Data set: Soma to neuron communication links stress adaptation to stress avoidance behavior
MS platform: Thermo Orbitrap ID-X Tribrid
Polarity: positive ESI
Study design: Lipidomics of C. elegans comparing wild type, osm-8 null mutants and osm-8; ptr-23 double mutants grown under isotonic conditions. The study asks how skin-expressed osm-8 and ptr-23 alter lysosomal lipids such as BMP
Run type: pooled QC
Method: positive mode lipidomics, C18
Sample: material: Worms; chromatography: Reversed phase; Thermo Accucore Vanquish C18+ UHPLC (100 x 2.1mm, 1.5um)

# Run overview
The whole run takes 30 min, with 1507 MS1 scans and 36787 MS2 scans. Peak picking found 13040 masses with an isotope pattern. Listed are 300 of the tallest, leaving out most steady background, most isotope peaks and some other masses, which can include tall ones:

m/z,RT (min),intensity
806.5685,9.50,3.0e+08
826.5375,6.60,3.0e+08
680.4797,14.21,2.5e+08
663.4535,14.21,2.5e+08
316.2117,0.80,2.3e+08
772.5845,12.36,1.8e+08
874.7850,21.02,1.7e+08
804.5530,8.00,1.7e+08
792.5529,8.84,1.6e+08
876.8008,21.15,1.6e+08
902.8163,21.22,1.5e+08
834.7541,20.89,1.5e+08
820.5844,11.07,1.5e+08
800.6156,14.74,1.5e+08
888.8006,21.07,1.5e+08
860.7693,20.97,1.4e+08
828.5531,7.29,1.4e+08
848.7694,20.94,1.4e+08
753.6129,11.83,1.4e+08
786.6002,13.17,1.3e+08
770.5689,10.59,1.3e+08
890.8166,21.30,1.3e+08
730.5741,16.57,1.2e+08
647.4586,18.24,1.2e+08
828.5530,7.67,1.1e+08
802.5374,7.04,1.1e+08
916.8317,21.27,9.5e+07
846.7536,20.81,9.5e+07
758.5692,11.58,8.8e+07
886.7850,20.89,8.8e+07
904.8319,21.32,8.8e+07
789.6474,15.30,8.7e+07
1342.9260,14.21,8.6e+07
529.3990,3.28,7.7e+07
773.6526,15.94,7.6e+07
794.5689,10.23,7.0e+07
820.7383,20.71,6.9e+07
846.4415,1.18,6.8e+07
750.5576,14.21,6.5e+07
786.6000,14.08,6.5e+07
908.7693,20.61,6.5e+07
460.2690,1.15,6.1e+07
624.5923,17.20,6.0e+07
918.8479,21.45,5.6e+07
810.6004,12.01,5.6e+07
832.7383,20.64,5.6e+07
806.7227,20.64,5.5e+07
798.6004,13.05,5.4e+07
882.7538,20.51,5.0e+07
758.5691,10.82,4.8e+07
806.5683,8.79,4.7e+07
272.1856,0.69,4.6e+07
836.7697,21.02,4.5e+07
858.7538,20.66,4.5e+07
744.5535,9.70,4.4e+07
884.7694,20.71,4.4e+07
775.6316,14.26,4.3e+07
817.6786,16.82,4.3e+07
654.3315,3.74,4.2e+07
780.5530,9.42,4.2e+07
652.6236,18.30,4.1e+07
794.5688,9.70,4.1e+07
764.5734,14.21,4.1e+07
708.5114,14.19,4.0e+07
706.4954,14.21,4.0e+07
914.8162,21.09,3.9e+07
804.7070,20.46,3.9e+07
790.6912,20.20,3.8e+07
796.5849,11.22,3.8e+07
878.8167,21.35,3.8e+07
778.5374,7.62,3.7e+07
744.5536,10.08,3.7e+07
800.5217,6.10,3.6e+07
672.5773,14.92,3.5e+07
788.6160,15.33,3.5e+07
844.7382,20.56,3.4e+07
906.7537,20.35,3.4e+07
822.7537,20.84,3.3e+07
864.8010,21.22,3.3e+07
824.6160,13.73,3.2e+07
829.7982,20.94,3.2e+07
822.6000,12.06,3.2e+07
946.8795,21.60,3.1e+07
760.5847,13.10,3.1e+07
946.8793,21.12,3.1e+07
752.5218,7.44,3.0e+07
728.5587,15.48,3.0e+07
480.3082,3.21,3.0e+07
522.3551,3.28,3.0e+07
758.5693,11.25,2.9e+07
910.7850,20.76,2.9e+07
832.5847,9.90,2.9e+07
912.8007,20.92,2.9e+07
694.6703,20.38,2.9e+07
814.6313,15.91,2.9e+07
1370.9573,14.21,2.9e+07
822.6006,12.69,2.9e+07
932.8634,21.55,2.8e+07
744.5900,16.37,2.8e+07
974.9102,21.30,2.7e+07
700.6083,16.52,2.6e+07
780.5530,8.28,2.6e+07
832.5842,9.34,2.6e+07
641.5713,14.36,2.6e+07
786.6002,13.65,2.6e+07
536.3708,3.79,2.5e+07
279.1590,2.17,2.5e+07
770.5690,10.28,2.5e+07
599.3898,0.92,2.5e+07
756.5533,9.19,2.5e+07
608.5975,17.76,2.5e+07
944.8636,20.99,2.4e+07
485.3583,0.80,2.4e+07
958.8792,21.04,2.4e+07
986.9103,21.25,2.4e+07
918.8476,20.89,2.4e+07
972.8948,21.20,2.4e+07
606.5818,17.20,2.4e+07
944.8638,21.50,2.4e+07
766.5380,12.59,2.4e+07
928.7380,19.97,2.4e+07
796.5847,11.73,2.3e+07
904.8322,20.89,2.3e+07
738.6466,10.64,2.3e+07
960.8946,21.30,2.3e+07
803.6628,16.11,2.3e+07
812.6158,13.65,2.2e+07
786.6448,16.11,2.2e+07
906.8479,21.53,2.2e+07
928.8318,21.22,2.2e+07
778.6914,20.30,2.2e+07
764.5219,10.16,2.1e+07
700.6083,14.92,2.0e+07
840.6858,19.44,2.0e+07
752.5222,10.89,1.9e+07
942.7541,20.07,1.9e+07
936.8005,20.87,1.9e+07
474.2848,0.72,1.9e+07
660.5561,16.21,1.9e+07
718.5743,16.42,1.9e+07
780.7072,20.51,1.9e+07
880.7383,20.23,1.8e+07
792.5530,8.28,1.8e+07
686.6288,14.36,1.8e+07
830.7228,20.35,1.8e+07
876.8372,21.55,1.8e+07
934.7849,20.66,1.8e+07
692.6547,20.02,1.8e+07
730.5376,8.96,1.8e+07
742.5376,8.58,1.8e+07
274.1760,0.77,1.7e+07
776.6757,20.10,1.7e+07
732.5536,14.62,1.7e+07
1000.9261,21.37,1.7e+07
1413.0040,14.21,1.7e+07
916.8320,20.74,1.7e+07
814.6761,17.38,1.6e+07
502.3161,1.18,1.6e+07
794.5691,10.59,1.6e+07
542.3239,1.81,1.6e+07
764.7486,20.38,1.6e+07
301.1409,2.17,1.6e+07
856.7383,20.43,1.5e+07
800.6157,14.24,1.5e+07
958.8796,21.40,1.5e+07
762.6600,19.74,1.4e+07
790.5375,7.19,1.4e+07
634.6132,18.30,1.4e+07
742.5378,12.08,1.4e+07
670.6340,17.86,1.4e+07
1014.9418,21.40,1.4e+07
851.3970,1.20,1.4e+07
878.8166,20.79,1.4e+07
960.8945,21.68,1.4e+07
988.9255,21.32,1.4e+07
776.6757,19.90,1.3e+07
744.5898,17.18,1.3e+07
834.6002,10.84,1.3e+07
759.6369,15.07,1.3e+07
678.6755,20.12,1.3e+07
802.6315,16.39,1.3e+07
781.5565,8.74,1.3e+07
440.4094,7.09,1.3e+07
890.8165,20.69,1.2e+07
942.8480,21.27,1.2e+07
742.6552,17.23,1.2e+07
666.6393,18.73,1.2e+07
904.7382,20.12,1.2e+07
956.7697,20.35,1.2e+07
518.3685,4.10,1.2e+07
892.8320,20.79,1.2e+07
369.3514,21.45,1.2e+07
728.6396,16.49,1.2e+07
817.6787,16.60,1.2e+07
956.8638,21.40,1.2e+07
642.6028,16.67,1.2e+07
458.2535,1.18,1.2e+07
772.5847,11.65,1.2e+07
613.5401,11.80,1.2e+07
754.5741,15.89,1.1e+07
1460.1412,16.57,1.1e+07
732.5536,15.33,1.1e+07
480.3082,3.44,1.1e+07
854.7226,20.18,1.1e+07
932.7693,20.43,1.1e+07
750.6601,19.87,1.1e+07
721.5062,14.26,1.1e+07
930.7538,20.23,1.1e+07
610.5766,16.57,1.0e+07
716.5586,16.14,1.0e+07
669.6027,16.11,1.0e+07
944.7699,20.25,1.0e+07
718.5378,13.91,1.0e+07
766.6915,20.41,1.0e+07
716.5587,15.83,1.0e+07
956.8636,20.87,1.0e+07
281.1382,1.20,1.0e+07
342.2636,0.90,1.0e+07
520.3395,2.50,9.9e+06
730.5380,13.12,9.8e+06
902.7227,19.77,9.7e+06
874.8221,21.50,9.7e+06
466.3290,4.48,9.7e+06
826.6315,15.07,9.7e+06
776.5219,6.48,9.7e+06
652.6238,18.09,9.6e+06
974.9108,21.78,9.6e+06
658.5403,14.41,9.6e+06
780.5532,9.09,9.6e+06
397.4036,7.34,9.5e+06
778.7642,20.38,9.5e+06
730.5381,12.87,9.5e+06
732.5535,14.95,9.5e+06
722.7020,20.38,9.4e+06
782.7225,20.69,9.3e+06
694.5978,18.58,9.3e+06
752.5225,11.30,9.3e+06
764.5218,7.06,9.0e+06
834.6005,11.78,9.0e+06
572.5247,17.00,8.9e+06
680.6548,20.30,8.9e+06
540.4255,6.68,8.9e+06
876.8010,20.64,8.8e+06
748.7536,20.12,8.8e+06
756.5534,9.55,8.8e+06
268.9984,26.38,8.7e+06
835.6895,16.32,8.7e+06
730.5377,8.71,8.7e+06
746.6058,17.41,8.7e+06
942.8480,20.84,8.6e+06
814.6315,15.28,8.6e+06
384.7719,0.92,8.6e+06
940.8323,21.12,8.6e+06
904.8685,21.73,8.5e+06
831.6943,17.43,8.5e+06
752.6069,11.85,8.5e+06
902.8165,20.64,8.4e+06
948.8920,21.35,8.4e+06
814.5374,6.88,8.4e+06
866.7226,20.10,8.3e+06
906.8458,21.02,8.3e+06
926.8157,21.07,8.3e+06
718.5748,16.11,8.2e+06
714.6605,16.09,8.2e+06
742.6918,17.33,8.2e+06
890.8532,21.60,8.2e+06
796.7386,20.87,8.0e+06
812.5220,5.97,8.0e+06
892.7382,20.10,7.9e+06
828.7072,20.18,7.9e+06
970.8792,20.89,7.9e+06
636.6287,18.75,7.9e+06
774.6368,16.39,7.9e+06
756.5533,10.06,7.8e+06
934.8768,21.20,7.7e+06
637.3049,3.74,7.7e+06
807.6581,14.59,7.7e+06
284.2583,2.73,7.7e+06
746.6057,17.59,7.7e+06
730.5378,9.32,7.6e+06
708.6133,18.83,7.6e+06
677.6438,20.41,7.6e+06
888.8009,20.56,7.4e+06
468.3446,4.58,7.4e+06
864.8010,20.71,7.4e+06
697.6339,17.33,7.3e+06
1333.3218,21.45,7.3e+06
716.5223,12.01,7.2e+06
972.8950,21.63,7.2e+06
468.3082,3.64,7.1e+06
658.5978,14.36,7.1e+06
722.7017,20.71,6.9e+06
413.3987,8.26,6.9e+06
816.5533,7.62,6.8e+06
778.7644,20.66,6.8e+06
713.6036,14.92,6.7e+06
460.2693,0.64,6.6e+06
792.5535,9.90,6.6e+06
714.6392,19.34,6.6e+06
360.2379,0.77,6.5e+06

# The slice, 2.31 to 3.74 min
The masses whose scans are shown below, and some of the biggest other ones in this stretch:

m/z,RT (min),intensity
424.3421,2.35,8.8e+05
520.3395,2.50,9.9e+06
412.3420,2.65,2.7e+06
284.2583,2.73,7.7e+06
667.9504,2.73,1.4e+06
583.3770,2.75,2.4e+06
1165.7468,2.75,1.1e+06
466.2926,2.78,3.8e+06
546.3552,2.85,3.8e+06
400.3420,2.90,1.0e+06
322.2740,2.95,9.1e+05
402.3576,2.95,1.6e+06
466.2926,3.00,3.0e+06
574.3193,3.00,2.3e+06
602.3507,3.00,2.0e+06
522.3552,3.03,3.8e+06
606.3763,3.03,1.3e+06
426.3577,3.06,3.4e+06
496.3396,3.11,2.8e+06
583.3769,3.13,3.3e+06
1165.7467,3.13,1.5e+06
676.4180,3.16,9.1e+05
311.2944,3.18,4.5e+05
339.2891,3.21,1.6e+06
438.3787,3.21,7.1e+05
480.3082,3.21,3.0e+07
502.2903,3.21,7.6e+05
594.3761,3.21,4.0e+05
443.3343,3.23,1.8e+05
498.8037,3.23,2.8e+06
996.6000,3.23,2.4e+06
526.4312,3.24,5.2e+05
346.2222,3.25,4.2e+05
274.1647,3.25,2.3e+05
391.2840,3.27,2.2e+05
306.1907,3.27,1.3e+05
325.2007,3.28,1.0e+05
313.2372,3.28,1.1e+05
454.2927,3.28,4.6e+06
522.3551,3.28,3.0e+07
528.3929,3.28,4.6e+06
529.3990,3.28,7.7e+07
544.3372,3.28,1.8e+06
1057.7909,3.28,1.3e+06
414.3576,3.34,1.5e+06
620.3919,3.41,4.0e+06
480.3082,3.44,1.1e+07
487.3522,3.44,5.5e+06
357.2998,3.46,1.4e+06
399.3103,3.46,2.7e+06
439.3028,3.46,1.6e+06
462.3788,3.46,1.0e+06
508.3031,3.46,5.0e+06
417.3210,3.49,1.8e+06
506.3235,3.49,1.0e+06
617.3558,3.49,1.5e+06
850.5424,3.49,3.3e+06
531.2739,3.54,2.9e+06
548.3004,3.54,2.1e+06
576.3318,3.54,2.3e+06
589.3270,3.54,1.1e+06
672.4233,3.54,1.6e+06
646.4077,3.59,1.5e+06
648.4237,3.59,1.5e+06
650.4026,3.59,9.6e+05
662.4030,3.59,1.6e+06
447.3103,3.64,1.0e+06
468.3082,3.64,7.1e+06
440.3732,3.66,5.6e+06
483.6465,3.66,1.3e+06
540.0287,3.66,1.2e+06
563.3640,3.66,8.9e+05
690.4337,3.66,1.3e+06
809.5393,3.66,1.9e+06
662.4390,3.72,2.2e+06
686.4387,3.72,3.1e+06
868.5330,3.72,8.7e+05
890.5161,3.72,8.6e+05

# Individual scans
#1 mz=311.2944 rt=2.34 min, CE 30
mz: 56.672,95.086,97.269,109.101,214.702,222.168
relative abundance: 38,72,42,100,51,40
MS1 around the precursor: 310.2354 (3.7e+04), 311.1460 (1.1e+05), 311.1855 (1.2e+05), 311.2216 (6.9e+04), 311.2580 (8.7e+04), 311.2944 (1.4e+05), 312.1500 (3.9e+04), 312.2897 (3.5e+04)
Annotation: The ion is C20H39O2+. (p = 0.98) The spectrum may be mixed.
Possible structures for C20H38O2 [M+H]+ (probability): 2-[(9Z,12Z)-octadeca-9,12-dienoxy]ethanol, CCCCCC=CCC=CCCCCCCCCOCCO: 8%; ethenyl octadecanoate, C=COC(=O)CCCCCCCCCCCCCCCCC: 6%; 16,16-diethoxyhexadeca-3,5-diene, CCC=CC=CCCCCCCCCCC(OCC)OCC: 6%; other: 80%
Peak formulas, by exact mass: 95.086: C7H11+; 109.101: C8H13+

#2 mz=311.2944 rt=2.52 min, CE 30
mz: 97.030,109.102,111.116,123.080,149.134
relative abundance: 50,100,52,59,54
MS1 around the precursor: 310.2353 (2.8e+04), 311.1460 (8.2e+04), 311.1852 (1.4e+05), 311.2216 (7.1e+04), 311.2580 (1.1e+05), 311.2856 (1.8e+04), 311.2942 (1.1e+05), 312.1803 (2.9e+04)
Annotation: The ion is C20H39O2+. (p = 0.91).
Possible structures for C20H38O2 [M+H]+ (probability): 13E-Octadecenyl acetate, CCCCC=CCCCCCCCCCCCCOC(C)=O: 18%; 2-[(9Z,12Z)-octadeca-9,12-dienoxy]ethanol, CCCCCC=CCC=CCCCCCCCCOCCO: 5%; CC(CCO)CCC1C(C)CCC2C(C)(C)CC(O)CC12C (in silico): 3%; other: 74%
Peak formulas, by exact mass: 109.102: C8H13+; 111.116: C8H15+; 123.080: C8H11O+

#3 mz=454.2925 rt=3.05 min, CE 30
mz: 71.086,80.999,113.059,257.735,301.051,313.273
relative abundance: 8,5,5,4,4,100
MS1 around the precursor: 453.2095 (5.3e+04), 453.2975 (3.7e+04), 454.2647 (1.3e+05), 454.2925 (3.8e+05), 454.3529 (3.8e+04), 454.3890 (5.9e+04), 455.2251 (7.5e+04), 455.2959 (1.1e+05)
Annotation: LPE 16:0, C21H44NO7P, [M+H]+; lysophosphatidylethanolamine by its class-specific fragments.
Peak formulas, by exact mass: 71.086: C5H11+; 113.059: C6H9O2+; 313.273: C19H37O3+

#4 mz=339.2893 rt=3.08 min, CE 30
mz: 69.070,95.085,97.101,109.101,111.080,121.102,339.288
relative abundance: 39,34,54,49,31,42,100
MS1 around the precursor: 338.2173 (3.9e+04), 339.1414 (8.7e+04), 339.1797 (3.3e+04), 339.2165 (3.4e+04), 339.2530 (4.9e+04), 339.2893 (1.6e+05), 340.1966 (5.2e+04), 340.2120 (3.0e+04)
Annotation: The ion is C21H39O3+. (p = 0.99).
Peak formulas, by exact mass: 69.070: C5H9+; 95.085: C7H11+; 97.101: C7H13+; 109.101: C8H13+; 111.080: C7H11O+; 121.102: C9H13+; 339.288: C21H39O3+ precursor

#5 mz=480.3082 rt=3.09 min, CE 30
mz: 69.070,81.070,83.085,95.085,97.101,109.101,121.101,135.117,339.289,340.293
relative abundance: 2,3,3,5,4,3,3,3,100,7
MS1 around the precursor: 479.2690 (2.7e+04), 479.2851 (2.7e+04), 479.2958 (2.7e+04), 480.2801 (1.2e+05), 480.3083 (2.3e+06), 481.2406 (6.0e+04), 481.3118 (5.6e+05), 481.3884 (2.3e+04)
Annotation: [M+H]+ of LPE 18:1, C23H46NO7P (rule-based lipid annotation).
Peak formulas, by exact mass: 95.085: C7H11+; 339.289: C21H39O3+

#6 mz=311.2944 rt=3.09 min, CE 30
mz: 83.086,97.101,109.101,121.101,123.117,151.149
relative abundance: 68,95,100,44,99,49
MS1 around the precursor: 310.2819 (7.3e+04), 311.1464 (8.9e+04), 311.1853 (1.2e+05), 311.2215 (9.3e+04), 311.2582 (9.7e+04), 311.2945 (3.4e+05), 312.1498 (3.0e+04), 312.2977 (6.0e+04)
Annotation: The ion is C20H39O2+. (p = 0.98).
Possible structures for C20H38O2 [M+H]+ (probability): 13E-Octadecenyl acetate, CCCCC=CCCCCCCCCCCCCOC(C)=O: 22%; other: 78%
Peak formulas, by exact mass: 83.086: C6H11+; 97.101: C7H13+; 109.101: C8H13+; 121.101: C9H13+; 123.117: C9H15+

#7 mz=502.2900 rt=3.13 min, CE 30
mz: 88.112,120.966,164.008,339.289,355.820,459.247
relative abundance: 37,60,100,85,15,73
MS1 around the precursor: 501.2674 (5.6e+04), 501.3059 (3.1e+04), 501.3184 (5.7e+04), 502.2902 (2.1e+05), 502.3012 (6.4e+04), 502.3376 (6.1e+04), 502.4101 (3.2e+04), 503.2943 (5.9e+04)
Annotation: Comes out with scan 5, and together they fit one molecule, C23H46NO7P, as [M+H]+ there and [M+Na]+ here. The ion is then C23H46NNaO7P+.
Peak formulas, by exact mass: 88.112: C5H14N+; 164.008: C2H8NNaO4P+; 339.289: C21H39O3+; 459.247: C21H41NaO7P+

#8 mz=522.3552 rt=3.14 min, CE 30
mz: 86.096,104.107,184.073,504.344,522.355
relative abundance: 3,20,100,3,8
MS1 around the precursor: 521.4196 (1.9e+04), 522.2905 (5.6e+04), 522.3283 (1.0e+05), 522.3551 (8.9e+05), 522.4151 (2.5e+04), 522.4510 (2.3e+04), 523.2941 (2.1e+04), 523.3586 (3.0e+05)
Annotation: Fragments are those of a lysophosphatidylcholine. Mass fits LPC 18:1, C26H52NO7P, as [M+H]+.
Peak formulas, by exact mass: 104.107: C5H14NO+; 184.073: C5H15NO4P+; 522.355: C26H53NO7P+ precursor

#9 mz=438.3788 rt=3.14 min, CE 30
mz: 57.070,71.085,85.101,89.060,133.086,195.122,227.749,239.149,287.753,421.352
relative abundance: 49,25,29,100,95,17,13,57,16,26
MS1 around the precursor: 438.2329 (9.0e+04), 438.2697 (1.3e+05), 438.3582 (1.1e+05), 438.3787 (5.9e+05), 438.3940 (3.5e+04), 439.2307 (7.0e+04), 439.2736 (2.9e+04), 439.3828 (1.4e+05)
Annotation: Ion C23H52NO6+, likely [M+NH4]+ of C23H48O6; structure open. (p = 0.97).
Peak formulas, by exact mass: 57.070: C4H9+; 71.085: C5H11+; 85.101: C6H13+; 195.122: C8H19O5+; 239.149: C10H23O6+; 421.352: C23H49O6+

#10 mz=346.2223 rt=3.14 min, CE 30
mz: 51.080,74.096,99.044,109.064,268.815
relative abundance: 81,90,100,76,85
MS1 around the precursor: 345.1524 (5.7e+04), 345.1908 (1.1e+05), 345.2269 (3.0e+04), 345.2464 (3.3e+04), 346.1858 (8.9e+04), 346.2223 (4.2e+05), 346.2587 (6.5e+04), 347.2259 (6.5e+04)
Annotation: Ion formula probably C17H32NO6+. (p = 0.86).
Peak formulas, by exact mass: 74.096: C4H12N+; 99.044: C5H7O2+; 109.064: C7H9O+

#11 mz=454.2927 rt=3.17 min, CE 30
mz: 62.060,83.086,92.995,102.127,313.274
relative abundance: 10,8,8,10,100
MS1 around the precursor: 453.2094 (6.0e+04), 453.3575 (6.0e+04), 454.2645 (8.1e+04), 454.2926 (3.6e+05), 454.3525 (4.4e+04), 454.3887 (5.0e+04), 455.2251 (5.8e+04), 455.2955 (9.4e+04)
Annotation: [M+H]+ of LPE 16:0, C21H44NO7P (rule-based lipid annotation). The spectrum gives chain length, not branching or attachment site.
Peak formulas, by exact mass: 62.060: C2H8NO+; 83.086: C6H11+; 102.127: C6H16N+

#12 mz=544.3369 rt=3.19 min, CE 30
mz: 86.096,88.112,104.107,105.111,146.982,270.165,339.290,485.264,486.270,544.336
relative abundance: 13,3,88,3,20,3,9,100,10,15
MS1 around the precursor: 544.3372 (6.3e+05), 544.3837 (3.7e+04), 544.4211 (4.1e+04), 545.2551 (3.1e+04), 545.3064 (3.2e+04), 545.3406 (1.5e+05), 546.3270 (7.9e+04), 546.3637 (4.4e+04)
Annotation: Appears at about the same time as scan 8, and together they fit one molecule, C26H52NO7P, as [M+H]+ there and [M+Na]+ here. LPC 18:1, C26H52NO7P, [M+Na]+ (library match). Double-bond position and branching are not determined.
Peak formulas, by exact mass: 86.096: C5H12N+; 104.107: C5H14NO+; 146.982: C2H5NaO4P+; 485.264: C23H43NaO7P+; 544.336: C26H52NNaO7P+ precursor

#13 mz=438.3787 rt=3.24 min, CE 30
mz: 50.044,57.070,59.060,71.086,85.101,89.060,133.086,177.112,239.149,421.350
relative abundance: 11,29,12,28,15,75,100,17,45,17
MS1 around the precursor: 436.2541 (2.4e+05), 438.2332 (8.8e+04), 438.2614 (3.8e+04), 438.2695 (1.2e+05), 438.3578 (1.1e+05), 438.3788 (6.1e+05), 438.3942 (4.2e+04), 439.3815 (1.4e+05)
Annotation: Ion C23H52NO6+, likely [M+NH4]+ of C23H48O6; structure open. (p = 0.88).
Peak formulas, by exact mass: 57.070: C4H9+; 71.086: C5H11+; 85.101: C6H13+

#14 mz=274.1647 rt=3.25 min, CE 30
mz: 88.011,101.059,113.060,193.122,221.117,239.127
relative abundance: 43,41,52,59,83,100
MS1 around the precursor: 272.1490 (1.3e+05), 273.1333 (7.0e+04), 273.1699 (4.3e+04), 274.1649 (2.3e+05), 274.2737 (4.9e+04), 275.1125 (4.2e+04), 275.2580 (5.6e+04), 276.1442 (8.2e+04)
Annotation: Ion C13H24NO5+, likely [M+NH4]+ of C13H20O5; structure open. (p = 0.96).
Peak formulas, by exact mass: 101.059: C5H9O2+; 113.060: C6H9O2+; 193.122: C12H17O2+; 221.117: C13H17O3+; 239.127: C13H19O4+

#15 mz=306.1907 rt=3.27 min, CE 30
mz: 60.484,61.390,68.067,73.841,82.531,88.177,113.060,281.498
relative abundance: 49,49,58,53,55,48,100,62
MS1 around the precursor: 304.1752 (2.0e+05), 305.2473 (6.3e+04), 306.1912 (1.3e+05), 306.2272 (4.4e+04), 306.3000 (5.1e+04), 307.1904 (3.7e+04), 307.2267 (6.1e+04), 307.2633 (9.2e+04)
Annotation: Ion formula probably C14H28NO6+. A better scan would help confirm this. Some main peaks are unassigned, so the spectrum may be mixed.

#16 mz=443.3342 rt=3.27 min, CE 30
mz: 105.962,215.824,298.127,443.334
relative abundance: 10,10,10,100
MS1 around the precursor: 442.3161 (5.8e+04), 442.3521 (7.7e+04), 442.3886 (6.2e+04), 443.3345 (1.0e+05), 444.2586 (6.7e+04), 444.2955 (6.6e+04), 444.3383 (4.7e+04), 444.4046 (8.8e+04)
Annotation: Elutes with scan 9, and together they fit one molecule, C23H48O6, as [M+NH4]+ there and [M+Na]+ here. That would make the ion C23H48NaO6+.

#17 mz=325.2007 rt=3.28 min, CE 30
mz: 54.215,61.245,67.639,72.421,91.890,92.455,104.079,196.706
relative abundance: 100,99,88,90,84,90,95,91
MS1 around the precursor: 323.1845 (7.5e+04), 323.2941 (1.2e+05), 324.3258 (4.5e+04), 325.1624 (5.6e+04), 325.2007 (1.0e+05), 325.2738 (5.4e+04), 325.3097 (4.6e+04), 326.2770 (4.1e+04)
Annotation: Ion formula probably C18H29O5+. A better scan would help confirm this. Some main peaks are unassigned, so the spectrum may be mixed. The spectrum may be mixed.

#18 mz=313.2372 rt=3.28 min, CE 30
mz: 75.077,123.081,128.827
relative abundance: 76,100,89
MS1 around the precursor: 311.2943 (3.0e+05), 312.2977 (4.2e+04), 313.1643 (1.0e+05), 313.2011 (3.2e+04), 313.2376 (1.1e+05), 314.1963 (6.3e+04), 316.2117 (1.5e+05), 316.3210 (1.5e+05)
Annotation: Ion formula probably C18H33O4+. The spectrum may be mixed.

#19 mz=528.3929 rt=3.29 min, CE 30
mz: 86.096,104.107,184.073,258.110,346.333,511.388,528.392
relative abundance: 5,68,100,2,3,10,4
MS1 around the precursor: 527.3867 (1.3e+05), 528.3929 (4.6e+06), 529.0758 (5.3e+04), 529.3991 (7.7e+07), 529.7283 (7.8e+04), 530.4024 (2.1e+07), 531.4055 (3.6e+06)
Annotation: By mass alone: 104.107 C5H14NO+, 86.096 C5H12N+.

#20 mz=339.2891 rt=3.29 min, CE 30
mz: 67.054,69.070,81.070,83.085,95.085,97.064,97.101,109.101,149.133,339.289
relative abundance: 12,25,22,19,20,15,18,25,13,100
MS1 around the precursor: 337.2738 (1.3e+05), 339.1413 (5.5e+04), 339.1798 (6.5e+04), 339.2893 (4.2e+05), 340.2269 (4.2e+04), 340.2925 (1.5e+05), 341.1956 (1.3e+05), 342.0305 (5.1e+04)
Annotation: This mass peaks at the same time as that of scan 5, which has this ion among its fragments, so it may be a piece formed before the scan. From this scan alone: The ion is C21H39O3+. May be an in-source fragment. (p = 1.00).
Peak formulas, by exact mass: 67.054: C5H7+; 69.070: C5H9+; 81.070: C6H9+; 83.085: C6H11+; 95.085: C7H11+; 97.064: C6H9O+; 97.101: C7H13+; 109.101: C8H13+; 149.133: C11H17+; 339.289: C21H39O3+ precursor

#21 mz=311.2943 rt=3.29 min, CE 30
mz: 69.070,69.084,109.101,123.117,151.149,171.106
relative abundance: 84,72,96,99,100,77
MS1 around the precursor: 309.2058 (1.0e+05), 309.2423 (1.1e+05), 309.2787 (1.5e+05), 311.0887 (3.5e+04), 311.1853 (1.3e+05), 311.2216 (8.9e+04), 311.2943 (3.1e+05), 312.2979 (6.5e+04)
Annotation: The ion is C20H39O2+. (p = 0.91).
Possible structures for C20H38O2 [M+H]+ (probability): CC(CCO)CCC1(C)C(C)CCC2(C)C1CCCC2(C)O: 13%; CC(C)C(O)C1CCC2C(C)(C)CCCC2(C)C1CCCO: 5%; other: 82%
Peak formulas, by exact mass: 69.070: C5H9+; 109.101: C8H13+; 123.117: C9H15+; 151.149: C11H19+

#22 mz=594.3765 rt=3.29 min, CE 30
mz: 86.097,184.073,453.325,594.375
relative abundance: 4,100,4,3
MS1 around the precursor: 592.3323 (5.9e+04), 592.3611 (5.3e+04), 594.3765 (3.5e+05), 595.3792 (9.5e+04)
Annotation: A weak lead: PC 21:1;O, C29H56NO9P, [M+H]+. (p = 0.56).
Peak formulas, by exact mass: 184.073: C5H15NO4P+; 594.375: C29H57NO9P+ precursor

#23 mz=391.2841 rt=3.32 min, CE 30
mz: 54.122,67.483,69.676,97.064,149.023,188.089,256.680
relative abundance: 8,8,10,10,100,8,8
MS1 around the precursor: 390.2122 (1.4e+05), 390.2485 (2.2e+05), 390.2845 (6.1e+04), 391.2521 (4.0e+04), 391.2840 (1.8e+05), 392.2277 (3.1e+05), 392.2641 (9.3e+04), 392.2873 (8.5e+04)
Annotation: Ion formula probably C24H39O4+. (p = 0.89).
Possible structures for C24H38O4 [M+H]+ (probability): Diisooctyl phthalate, CC(C)CCCCCOC(=O)c1ccccc1C(=O)OCCCCCC(C)C: 7%; Dioctyl Phthalate, CCCCCCCCOC(=O)c1ccccc1C(=O)OCCCCCCCC: 5%; other: 88%
Peak formulas, by exact mass: 97.064: C6H9O+; 149.023: C8H5O3+

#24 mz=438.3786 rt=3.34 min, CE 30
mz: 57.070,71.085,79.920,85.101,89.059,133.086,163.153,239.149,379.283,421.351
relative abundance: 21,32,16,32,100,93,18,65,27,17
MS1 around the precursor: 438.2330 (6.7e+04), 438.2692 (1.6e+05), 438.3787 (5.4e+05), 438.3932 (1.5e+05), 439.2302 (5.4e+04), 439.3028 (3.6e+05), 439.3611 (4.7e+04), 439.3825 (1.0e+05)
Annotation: Ion C23H52NO6+, likely [M+NH4]+ of C23H48O6; structure open. (p = 0.94).
Peak formulas, by exact mass: 57.070: C4H9+; 71.085: C5H11+; 85.101: C6H13+; 239.149: C10H23O6+; 421.351: C23H49O6+

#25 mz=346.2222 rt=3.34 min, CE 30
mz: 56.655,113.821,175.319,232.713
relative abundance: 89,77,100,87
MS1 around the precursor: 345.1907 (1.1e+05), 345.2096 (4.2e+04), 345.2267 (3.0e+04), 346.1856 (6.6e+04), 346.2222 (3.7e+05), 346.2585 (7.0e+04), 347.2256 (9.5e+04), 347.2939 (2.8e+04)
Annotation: Ion formula probably C17H32NO6+. A better scan would help confirm this. Some main peaks are unassigned, so the spectrum may be mixed.

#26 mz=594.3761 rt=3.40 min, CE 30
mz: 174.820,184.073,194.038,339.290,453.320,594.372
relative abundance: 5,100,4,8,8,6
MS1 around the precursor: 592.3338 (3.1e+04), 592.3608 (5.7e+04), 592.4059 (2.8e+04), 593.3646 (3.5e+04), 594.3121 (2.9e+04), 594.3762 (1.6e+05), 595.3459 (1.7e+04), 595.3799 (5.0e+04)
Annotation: The ion is C29H57NO9P+. (p = 0.93).
Peak formulas, by exact mass: 184.073: C5H15NO4P+; 453.320: C26H45O6+; 594.372: C29H57NO9P+ precursor

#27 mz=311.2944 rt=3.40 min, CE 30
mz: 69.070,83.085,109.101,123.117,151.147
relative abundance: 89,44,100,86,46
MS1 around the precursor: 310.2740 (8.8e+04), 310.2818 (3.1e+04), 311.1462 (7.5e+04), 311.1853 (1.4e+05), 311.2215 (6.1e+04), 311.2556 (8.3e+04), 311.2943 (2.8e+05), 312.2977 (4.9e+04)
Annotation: The ion is C20H39O2+. (p = 0.99).
Peak formulas, by exact mass: 69.070: C5H9+; 83.085: C6H11+; 109.101: C8H13+; 123.117: C9H15+; 151.147: C11H19+

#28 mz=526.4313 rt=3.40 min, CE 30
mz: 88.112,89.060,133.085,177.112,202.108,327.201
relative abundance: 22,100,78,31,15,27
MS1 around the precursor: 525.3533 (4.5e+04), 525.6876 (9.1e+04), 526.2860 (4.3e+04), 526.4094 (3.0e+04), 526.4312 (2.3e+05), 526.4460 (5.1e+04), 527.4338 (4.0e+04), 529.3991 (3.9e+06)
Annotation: The ion is C27H60NO8+. (p = 0.99).
Peak formulas, by exact mass: 202.108: C9H16NO4+; 327.201: C14H31O8+

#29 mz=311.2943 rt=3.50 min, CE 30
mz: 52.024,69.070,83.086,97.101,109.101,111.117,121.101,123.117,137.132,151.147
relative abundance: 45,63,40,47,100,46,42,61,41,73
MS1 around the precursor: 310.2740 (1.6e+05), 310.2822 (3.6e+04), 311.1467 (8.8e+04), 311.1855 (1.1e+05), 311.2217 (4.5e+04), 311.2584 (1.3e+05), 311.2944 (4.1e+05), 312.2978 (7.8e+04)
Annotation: The ion is C20H39O2+. (p = 0.99).
Peak formulas, by exact mass: 69.070: C5H9+; 83.086: C6H11+; 97.101: C7H13+; 109.101: C8H13+; 111.117: C8H15+; 121.101: C9H13+; 123.117: C9H15+; 137.132: C10H17+; 151.147: C11H19+

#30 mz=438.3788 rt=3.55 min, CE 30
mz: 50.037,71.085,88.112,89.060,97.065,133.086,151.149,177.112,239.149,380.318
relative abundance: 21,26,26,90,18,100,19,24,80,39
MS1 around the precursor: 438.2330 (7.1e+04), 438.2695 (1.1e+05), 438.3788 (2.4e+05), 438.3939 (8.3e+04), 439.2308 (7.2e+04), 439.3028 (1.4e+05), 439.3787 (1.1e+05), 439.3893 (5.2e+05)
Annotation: The ion is C23H52NO6+. (p = 0.96).
Peak formulas, by exact mass: 71.085: C5H11+; 97.065: C6H9O+; 239.149: C10H23O6+

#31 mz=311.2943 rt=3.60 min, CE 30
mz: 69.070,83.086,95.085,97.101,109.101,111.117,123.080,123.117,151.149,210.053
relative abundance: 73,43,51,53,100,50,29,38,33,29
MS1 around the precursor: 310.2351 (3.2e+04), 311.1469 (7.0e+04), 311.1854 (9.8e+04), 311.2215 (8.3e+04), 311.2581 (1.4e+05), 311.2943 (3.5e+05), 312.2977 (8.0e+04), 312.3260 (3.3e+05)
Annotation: The ion is C20H39O2+. (p = 0.98).
Peak formulas, by exact mass: 69.070: C5H9+; 83.086: C6H11+; 95.085: C7H11+; 97.101: C7H13+; 109.101: C8H13+; 111.117: C8H15+; 123.080: C8H11O+; 123.117: C9H15+; 151.149: C11H19+

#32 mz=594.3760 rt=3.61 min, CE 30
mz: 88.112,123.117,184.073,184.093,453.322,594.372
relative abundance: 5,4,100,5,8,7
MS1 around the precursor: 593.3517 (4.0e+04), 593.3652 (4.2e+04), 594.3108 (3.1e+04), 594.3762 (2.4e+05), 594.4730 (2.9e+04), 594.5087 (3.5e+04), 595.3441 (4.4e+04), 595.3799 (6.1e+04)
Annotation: The ion is C29H57NO9P+. (p = 0.92).
Peak formulas, by exact mass: 88.112: C5H14N+; 184.073: C5H15NO4P+; 594.372: C29H57NO9P+ precursor

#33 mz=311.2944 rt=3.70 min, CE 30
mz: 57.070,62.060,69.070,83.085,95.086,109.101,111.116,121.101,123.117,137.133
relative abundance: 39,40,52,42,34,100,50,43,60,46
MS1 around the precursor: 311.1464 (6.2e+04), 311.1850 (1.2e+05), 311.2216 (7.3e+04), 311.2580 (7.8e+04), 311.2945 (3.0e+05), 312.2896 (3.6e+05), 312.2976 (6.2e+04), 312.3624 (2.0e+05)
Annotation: The ion is C20H39O2+. (p = 0.98).
Peak formulas, by exact mass: 57.070: C4H9+; 69.070: C5H9+; 83.085: C6H11+; 95.086: C7H11+; 109.101: C8H13+; 111.116: C8H15+; 121.101: C9H13+; 123.117: C9H15+; 137.133: C10H17+

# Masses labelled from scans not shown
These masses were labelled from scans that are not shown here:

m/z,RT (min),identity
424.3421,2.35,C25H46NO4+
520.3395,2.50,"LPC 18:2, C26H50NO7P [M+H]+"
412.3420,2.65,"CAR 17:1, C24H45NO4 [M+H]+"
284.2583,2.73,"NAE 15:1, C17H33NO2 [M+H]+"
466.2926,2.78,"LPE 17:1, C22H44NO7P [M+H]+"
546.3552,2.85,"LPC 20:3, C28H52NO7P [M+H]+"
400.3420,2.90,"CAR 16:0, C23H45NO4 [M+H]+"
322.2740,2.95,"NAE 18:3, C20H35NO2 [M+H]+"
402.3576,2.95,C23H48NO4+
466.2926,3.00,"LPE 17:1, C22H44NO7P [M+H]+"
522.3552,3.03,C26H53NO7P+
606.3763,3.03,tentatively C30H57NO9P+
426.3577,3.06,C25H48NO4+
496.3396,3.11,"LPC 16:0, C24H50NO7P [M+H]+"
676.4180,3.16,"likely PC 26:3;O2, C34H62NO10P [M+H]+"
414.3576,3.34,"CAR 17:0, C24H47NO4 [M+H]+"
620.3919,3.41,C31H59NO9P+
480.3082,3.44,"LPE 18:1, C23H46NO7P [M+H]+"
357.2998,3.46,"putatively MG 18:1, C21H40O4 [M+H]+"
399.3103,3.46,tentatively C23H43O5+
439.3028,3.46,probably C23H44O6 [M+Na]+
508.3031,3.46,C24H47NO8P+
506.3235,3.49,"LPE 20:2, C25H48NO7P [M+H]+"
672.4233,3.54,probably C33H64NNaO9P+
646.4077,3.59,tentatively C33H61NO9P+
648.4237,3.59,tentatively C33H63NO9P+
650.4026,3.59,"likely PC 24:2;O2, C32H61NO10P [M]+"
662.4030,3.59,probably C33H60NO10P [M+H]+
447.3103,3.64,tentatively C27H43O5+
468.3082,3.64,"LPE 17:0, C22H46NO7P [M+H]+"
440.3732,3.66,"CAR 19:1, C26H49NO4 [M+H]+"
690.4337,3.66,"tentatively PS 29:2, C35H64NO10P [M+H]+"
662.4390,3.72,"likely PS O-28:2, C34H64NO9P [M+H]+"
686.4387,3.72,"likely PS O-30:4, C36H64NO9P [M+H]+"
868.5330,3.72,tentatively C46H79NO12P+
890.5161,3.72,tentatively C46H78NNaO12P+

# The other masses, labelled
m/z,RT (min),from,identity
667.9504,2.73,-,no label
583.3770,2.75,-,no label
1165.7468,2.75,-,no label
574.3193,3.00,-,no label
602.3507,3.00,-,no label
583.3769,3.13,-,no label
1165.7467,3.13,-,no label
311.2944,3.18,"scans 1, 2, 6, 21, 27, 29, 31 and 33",C20H39O2+ (the spectrum may be mixed)
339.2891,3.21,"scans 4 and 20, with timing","C21H39O3+, probably an in-source fragment of the molecule that gives 480.3082 (LPE 18:1)"
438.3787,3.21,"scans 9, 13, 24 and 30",probably C23H48O6 [M+NH4]+
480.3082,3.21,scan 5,"LPE 18:1, C23H46NO7P [M+H]+"
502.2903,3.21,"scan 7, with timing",probably [M+Na]+ of the molecule that gives 480.3082 (LPE 18:1)
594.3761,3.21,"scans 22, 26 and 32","tentatively PC 21:1;O, C29H56NO9P [M+H]+"
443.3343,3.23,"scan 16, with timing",probably [M+Na]+ of the molecule that gives 438.3787 (C23H48O6)
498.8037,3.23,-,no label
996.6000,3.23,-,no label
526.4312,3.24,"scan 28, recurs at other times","C27H60NO8+ (perhaps background, or a peak's tail)"
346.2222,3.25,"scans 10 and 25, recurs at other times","tentatively C17H32NO6+ (perhaps background, or a peak's tail)"
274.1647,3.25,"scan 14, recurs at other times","probably C13H20O5 [M+NH4]+ (perhaps background, or a peak's tail)"
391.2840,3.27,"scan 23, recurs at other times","tentatively C24H39O4+ (perhaps background, or a peak's tail)"
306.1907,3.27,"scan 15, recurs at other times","tentatively C14H28NO6+ (the spectrum may be mixed) (perhaps background, or a peak's tail)"
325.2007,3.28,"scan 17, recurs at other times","tentatively C18H29O5+ (the spectrum may be mixed) (perhaps background, or a peak's tail)"
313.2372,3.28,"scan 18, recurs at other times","tentatively C18H33O4+ (the spectrum may be mixed) (perhaps background, or a peak's tail)"
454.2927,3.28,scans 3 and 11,"LPE 16:0, C21H44NO7P [M+H]+"
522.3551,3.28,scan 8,"LPC 18:1, C26H52NO7P [M+H]+"
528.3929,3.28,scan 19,no label
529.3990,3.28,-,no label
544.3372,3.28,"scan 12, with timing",probably [M+Na]+ of the molecule that gives 522.3551 (LPC 18:1)
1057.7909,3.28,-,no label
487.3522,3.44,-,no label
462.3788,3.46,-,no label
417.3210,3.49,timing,probably [M+H]+ of the molecule that gives 439.3028 (C23H44O6)
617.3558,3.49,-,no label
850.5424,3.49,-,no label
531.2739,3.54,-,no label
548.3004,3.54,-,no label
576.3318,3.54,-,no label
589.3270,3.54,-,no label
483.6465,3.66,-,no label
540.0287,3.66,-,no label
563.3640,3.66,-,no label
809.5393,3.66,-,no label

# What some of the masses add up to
- At 3.21 min, 3 masses probably come from one molecule, LPE 18:1 (C23H46NO7P): 480.3082 [M+H]+, 502.2903 [M+Na]+ and 339.2891 fragment.
- At 3.21 min, 2 masses probably come from one molecule, C23H48O6: 438.3787 [M+NH4]+ and 443.3343 [M+Na]+.
- At 3.28 min, 2 masses probably come from one molecule, LPC 18:1 (C26H52NO7P): 522.3551 [M+H]+ and 544.3372 [M+Na]+.
- At 3.46 min, 2 masses probably come from one molecule, C23H44O6: 439.3028 [M+Na]+ and 417.3210 [M+H]+.